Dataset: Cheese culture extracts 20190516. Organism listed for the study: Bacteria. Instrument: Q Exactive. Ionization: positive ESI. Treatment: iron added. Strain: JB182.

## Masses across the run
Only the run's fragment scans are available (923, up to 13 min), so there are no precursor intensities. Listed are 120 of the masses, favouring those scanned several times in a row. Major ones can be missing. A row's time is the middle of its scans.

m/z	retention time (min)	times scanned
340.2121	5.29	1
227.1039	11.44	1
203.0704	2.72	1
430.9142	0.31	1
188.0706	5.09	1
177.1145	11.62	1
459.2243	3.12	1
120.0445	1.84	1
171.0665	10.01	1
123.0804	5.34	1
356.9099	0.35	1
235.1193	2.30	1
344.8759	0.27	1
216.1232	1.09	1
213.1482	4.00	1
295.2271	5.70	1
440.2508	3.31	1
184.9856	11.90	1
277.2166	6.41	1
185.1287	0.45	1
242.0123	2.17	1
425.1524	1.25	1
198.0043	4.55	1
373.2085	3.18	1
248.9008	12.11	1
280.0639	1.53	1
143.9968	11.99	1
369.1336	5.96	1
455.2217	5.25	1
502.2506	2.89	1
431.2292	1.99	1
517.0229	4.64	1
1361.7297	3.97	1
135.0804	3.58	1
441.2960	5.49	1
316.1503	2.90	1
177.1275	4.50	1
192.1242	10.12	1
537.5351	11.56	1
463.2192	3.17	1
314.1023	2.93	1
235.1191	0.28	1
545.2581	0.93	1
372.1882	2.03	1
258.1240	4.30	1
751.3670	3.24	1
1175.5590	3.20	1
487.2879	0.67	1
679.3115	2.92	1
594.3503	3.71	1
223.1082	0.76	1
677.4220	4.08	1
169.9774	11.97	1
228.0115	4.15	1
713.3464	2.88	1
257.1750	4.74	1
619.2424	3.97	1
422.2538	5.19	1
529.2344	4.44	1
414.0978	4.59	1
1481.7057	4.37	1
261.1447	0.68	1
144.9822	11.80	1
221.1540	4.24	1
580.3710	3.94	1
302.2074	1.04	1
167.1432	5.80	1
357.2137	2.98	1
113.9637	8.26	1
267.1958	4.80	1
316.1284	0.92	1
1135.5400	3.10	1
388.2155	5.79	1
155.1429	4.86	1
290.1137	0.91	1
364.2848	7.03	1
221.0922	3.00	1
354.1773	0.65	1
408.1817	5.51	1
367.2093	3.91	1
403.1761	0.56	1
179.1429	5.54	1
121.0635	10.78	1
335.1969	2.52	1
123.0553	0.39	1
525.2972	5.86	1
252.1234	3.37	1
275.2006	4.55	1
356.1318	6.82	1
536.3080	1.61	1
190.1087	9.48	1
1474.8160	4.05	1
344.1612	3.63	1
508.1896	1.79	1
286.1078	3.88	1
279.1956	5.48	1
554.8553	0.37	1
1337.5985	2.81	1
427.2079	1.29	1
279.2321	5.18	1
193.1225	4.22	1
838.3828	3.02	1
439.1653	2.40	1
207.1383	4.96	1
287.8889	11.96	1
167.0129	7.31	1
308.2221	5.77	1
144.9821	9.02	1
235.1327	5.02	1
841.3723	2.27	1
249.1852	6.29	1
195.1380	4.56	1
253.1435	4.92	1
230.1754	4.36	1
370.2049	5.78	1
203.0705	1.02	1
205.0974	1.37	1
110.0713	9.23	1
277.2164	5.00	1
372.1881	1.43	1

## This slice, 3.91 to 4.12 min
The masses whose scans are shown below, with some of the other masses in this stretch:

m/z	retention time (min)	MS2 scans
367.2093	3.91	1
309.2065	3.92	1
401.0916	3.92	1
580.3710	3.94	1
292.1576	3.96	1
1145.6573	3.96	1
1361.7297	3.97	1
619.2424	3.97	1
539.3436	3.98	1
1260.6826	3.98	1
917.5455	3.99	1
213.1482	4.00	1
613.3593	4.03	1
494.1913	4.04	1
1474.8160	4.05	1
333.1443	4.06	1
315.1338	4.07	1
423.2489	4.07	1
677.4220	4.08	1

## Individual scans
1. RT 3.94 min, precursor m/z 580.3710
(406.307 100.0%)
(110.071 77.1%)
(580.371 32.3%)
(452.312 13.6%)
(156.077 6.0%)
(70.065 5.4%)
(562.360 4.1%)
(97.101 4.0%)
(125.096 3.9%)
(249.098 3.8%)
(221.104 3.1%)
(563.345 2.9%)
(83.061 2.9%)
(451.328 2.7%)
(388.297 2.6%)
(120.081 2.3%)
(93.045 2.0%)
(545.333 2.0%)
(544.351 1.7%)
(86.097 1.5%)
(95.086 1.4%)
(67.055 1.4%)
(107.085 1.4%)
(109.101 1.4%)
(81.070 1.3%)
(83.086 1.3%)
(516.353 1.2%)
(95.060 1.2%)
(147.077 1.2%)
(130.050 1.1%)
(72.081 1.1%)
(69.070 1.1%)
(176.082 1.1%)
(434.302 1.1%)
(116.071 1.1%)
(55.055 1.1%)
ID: C29H50N5O7+; most likely C29H49N5O7 as [M+H]+. No structure assigned. Estimated probability 0.98.
Fragment ions: 580.371 C29H50N5O7+ precursor; 562.360 C29H48N5O6+ loss of H2O; 452.312 C24H42N3O5+ loss of C5H8N2O2; 406.307 C23H40N3O3+ loss of C6H10N2O4; 156.077 C6H10N3O2+; 110.071 C5H8N3+; 70.065 C4H8N+

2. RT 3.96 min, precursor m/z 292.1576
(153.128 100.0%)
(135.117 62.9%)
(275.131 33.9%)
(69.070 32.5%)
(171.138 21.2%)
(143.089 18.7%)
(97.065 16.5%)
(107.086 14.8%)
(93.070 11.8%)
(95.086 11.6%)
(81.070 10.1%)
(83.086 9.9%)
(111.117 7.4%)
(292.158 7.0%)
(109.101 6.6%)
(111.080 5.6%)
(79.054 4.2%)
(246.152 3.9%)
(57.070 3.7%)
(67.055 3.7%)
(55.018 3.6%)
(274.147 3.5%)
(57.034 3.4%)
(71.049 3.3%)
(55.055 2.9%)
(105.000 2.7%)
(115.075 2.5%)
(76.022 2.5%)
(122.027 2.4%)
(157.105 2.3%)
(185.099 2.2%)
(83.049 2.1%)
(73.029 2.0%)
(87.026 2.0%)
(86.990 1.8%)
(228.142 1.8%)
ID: Composition C13H26NO4S+; not identified further. Estimated probability 0.99. Likely class: Carboxylic acids and derivatives.
Fragment ions: 292.158 C13H26NO4S+ precursor; 275.131 C13H23O4S+ loss of NH3; 171.138 C10H19O2+ loss of C3H7NO2S; 153.128 C10H17O+ loss of C3H9NO3S; 143.089 C8H15S+ loss of C5H11NO4; 135.117 C10H15+; 111.117 C8H15+ loss of C5H11NO4S; 111.080 C7H11O+ loss of C6H15NO3S; 109.101 C8H13+ loss of C5H13NO4S; 107.086 C8H11+; 97.065 C6H9O+ loss of C7H17NO3S; 95.086 C7H11+ loss of C6H15NO4S; 93.070 C7H9+; 83.086 C6H11+; 81.070 C6H9+; 79.054 C6H7+; 69.070 C5H9+

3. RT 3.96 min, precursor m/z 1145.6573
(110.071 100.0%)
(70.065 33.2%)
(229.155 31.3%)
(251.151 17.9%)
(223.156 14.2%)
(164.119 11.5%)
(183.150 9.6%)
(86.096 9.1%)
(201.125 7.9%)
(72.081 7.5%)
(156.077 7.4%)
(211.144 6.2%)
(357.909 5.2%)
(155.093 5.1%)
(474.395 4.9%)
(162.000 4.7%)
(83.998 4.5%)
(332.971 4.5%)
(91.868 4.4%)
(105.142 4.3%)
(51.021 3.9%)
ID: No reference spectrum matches. No confident formula. Small ions: 164.119 C9H14N3+, 156.077 C6H10N3O2+, 110.071 C5H8N3+, 86.096 C5H12N+, 72.081 C4H10N+, 70.065 C4H8N+. Commonly read as 110.071 (histidine immonium), 70.065 (proline immonium), though other structures fit.

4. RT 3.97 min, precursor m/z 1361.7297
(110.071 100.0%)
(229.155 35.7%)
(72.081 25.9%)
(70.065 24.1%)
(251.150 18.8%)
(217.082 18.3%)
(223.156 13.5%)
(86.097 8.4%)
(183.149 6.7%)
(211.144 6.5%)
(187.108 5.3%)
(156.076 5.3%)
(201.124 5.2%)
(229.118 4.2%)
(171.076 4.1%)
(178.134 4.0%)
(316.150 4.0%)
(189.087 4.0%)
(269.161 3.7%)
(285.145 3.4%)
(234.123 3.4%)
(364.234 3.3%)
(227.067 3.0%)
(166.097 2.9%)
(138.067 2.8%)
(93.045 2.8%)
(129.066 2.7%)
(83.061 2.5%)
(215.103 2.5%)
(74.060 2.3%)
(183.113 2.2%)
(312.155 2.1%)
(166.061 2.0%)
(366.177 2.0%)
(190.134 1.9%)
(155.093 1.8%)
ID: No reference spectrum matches. No confident formula. Small ions: 156.076 C6H10N3O2+, 110.071 C5H8N3+, 86.097 C5H12N+, 72.081 C4H10N+, 70.065 C4H8N+. Commonly read as 110.071 (histidine immonium), 70.065 (proline immonium), though other structures fit.

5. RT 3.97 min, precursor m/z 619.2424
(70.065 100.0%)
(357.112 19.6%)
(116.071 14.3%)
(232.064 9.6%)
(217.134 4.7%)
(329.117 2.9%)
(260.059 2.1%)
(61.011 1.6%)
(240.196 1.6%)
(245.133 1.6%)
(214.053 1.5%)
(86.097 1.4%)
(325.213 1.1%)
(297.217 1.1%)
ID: C29H39N4O9S+; most likely C29H38N4O9S as [M+H]+. No structure assigned. Estimated probability 0.83. Likely class: Carboxylic acids and derivatives.
Fragment ions: 357.112 C15H21N2O6S+; 232.064 C9H14NO4S+; 217.134 C13H17N2O+; 116.071 C5H10NO2+; 70.065 C4H8N+

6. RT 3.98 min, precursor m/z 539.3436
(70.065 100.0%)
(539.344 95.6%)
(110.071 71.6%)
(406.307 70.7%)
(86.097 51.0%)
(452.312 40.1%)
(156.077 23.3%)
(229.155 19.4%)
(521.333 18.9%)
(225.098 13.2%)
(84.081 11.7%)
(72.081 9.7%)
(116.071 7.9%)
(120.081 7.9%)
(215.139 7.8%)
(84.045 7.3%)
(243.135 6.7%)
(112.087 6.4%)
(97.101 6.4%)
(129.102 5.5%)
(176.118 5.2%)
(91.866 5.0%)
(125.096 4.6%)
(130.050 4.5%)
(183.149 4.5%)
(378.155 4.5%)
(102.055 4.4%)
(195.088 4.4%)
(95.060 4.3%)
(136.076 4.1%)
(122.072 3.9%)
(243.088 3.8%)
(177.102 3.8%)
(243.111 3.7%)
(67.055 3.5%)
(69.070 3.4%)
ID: Tentative composition C27H47N4O7+. Estimated probability 0.70.
Fragment ions: 539.344 C27H47N4O7+ precursor; 521.333 C27H45N4O6+ loss of H2O; 452.312 C24H42N3O5+ loss of C3H5NO2; 406.307 C23H40N3O3+ loss of C4H7NO4; 243.135 C11H19N2O4+; 229.155 C11H21N2O3+; 225.098 C9H13N4O3+; 215.139 C10H19N2O3+; 195.088 C8H11N4O2+; 183.149 C10H19N2O+; 176.118 C10H14N3+; 156.077 C6H10N3O2+; 136.076 C8H10NO+; 130.050 C5H8NO3+; 129.102 C6H13N2O+; 125.096 C8H13O+; 120.081 C8H10N+; 116.071 C5H10NO2+; 112.087 C5H10N3+; 110.071 C5H8N3+; 102.055 C4H8NO2+; 97.101 C7H13+; 95.060 C5H7N2+; 86.097 C5H12N+; 84.081 C5H10N+; 84.045 C4H6NO+; 72.081 C4H10N+; 70.065 C4H8N+

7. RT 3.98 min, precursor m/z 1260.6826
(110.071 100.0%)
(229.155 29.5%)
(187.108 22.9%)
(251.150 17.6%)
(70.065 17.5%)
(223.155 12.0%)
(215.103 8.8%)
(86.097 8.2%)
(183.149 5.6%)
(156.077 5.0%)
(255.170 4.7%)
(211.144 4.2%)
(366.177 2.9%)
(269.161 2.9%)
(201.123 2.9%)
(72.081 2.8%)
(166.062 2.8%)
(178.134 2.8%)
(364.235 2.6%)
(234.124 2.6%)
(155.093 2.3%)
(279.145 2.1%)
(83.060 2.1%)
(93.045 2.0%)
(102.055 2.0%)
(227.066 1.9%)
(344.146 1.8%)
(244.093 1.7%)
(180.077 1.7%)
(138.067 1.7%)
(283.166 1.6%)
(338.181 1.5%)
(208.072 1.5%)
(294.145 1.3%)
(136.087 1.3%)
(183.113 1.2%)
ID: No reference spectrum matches. No confident formula. Small ions: 156.077 C6H10N3O2+, 110.071 C5H8N3+, 86.097 C5H12N+, 70.065 C4H8N+. Commonly read as 110.071 (histidine immonium), 70.065 (proline immonium), though other structures fit.

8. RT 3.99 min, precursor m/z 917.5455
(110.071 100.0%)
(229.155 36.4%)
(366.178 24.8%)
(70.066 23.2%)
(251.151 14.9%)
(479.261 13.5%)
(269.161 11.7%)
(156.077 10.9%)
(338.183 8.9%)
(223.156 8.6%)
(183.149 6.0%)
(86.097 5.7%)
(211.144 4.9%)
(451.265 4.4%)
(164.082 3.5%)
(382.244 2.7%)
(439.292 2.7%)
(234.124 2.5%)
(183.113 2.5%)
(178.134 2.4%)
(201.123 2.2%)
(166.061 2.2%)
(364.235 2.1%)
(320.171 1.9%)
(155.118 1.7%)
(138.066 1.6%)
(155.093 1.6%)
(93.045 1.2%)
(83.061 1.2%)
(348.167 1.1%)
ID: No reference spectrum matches. No confident formula. Small ions: 156.077 C6H10N3O2+, 110.071 C5H8N3+, 86.097 C5H12N+, 70.066 C4H8N+. Commonly read as 110.071 (histidine immonium), 70.066 (proline immonium), though other structures fit.

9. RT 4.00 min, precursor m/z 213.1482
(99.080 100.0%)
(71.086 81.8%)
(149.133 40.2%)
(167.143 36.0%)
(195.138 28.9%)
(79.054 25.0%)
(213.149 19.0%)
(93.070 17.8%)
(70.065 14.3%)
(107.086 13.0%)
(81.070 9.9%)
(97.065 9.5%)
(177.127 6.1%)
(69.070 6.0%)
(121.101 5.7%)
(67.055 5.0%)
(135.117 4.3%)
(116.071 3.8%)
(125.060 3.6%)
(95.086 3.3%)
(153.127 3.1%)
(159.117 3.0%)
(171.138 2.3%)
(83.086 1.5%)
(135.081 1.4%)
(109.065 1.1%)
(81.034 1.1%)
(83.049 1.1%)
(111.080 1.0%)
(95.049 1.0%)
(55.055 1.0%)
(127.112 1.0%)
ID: The ion is best explained as C12H21O3+.
Fragment ions: 213.149 C12H21O3+ precursor; 195.138 C12H19O2+ loss of H2O; 177.127 C12H17O+ loss of 2 H2O; 167.143 C11H19O+ loss of CH2O2; 149.133 C11H17+ loss of CH2O2 + H2O; 135.117 C10H15+ loss of C2H6O3; 121.101 C9H13+ loss of C3H8O3; 107.086 C8H11+ loss of C4H10O3; 99.080 C6H11O+ loss of C6H10O2; 97.065 C6H9O+ loss of C6H12O2; 93.070 C7H9+ loss of C5H12O3; 81.070 C6H9+ loss of C6H12O3; 79.054 C6H7+ loss of C6H14O3; 71.086 C5H11+ loss of C7H10O3; 69.070 C5H9+ loss of C7H12O3; 67.055 C5H7+ loss of C7H14O3

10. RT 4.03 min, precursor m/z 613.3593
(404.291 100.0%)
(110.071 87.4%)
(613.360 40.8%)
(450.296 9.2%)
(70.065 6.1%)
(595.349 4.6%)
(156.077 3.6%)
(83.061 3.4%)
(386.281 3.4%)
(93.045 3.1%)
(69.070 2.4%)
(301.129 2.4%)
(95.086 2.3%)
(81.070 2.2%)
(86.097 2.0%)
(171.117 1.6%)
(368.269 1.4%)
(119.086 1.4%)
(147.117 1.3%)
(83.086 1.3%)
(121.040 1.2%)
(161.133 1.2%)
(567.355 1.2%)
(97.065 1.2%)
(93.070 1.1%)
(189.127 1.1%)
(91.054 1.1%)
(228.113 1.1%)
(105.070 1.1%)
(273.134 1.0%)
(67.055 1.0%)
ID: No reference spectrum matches. Ranked ion formulas (unconfirmed): C33H49N4O7+ 0.31. Small ions: 110.071 C5H8N3+, 70.065 C4H8N+. Commonly read as 110.071 (histidine immonium), though other structures fit.

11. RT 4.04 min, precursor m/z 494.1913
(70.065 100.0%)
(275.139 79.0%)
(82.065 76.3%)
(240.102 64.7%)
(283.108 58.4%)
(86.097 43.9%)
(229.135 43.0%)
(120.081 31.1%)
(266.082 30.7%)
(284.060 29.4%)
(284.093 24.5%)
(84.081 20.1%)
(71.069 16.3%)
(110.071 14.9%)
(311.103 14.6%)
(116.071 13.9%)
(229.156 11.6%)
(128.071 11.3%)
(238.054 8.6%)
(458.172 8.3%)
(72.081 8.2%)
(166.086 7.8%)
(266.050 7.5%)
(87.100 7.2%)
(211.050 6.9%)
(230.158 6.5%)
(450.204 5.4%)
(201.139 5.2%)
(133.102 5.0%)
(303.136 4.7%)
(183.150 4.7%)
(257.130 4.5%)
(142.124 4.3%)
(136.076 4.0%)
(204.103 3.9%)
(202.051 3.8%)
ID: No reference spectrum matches. No confident formula. Small ions: 128.071 C6H10NO2+, 120.081 C8H10N+, 116.071 C5H10NO2+, 110.071 C5H8N3+, 86.097 C5H12N+, 84.081 C5H10N+, 82.065 C5H8N+, 72.081 C4H10N+, 70.065 C4H8N+. Commonly read as 120.081 (phenylalanine immonium), 86.097 (leucine or isoleucine immonium), 84.081 (lysine or pipecolate immonium), though other structures fit.

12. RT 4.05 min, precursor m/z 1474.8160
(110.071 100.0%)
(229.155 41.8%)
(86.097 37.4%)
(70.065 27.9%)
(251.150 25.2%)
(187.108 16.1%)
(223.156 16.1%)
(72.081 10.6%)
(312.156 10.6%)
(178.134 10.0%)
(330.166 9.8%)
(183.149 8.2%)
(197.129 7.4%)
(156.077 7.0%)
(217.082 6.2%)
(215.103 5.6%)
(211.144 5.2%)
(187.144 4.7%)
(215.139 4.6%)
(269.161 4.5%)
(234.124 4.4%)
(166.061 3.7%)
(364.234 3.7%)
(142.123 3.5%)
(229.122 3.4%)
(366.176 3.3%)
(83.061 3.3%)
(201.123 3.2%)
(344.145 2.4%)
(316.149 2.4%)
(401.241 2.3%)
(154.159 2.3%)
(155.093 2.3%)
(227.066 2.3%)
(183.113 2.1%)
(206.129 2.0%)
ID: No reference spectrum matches. No confident formula. Small ions: 156.077 C6H10N3O2+, 110.071 C5H8N3+, 86.097 C5H12N+, 72.081 C4H10N+, 70.065 C4H8N+. Commonly read as 110.071 (histidine immonium), 86.097 (leucine or isoleucine immonium), 70.065 (proline immonium), though other structures fit.

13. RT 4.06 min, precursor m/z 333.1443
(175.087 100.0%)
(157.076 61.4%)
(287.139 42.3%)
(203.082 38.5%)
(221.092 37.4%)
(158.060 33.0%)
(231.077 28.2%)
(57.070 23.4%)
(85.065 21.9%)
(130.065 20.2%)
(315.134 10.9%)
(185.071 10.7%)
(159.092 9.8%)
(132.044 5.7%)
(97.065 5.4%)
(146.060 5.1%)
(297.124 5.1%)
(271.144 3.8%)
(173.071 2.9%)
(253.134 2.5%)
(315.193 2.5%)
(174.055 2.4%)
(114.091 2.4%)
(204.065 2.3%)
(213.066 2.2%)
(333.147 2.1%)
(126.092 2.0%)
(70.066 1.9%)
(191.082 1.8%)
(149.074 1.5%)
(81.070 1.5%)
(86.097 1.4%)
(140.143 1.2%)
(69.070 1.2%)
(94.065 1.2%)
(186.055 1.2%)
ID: C17H21N2O5+; most likely C17H20N2O5 as [M+H]+. No structure assigned. Estimated probability 0.89.
Fragment ions: 333.147 C17H21N2O5+ precursor; 315.134 C17H19N2O4+ loss of H2O; 297.124 C17H17N2O3+ loss of 2 H2O; 287.139 C16H19N2O3+ loss of CH2O2; 231.077 C12H11N2O3+ loss of C5H10O2; 221.092 C11H13N2O3+ loss of C6H8O2; 203.082 C11H11N2O2+ loss of C6H10O3; 185.071 C11H9N2O+ loss of C6H12O4; 175.087 C10H11N2O+ loss of C7H10O4; 159.092 C10H11N2+ loss of C7H10O5; 158.060 C10H8NO+ loss of C7H13NO4; 157.076 C10H9N2+ loss of C7H12O5; 146.060 C9H8NO+ loss of C8H13NO4; 132.044 C8H6NO+; 130.065 C9H8N+; 97.065 C6H9O+; 85.065 C5H9O+; 57.070 C4H9+

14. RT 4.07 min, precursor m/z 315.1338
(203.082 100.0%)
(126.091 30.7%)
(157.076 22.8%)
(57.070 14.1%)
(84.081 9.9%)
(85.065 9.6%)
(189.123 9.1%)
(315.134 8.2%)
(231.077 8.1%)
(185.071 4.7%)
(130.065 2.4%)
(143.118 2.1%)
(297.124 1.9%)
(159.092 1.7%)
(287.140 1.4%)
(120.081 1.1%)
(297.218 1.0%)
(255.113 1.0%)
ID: Appears at about the same time as scan 13, and together they fit one molecule, C17H20N2O5, as [M+H]+ there and [M+H-H2O]+ here. That would make the ion C17H19N2O4+.
Fragment ions: 315.134 C17H19N2O4+ precursor; 231.077 C12H11N2O3+ loss of C5H8O; 203.082 C11H11N2O2+ loss of C6H8O2; 185.071 C11H9N2O+ loss of C6H10O3; 157.076 C10H9N2+ loss of C7H10O4; 126.091 C7H12NO+ loss of C10H7NO3; 85.065 C5H9O+; 84.081 C5H10N+; 57.070 C4H9+

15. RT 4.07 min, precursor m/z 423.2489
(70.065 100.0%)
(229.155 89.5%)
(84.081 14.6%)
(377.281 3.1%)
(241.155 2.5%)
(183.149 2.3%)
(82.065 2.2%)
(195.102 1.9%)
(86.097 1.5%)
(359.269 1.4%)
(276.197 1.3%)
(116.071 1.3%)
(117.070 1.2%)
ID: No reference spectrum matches. Ranked ion formulas (unconfirmed): C22H35N2O6+ 0.76. If C22H35N2O6+: assigned ions: 229.155 C11H21N2O3+, 84.081 C5H10N+, 70.065 C4H8N+.

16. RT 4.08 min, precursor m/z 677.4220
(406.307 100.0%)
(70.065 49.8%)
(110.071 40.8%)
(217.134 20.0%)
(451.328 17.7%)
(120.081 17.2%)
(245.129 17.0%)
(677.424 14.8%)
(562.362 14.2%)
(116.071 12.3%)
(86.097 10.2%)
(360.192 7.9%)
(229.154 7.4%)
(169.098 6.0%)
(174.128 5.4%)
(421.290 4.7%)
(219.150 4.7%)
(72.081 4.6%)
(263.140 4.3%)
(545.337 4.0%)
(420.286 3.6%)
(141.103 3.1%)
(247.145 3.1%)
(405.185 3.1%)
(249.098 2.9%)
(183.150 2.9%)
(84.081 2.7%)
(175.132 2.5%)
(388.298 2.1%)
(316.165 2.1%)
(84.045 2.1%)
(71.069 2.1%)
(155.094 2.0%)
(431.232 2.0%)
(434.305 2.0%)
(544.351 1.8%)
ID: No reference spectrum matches. No confident formula. Small ions: 174.128 C12H16N+, 169.098 C8H13N2O2+, 120.081 C8H10N+, 116.071 C5H10NO2+, 110.071 C5H8N3+, 86.097 C5H12N+, 70.065 C4H8N+. Commonly read as 120.081 (phenylalanine immonium), 110.071 (histidine immonium), 70.065 (proline immonium), though other structures fit.

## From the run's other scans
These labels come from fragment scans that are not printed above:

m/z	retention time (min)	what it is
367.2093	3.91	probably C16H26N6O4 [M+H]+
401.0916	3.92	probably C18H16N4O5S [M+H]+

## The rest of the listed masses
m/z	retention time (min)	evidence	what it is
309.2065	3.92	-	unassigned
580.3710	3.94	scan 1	probably C29H49N5O7 [M+H]+
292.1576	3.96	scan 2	C13H26NO4S+
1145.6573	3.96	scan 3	unassigned
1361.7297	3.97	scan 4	unassigned
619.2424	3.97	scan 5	probably C29H38N4O9S [M+H]+
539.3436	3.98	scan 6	tentatively C27H47N4O7+
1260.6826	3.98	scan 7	unassigned
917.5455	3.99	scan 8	unassigned
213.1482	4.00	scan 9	C12H21O3+
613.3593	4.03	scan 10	unassigned
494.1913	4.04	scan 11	unassigned
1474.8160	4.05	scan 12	unassigned
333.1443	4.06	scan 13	probably C17H20N2O5 [M+H]+
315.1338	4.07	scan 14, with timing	probably [M+H-H2O]+ of the molecule that gives 333.1443 (C17H20N2O5)
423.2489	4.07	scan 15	unassigned
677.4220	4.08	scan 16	unassigned

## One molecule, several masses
- At 4.06 min, 2 masses probably come from one molecule, C17H20N2O5: 333.1443 [M+H]+ and 315.1338 [M+H-H2O]+.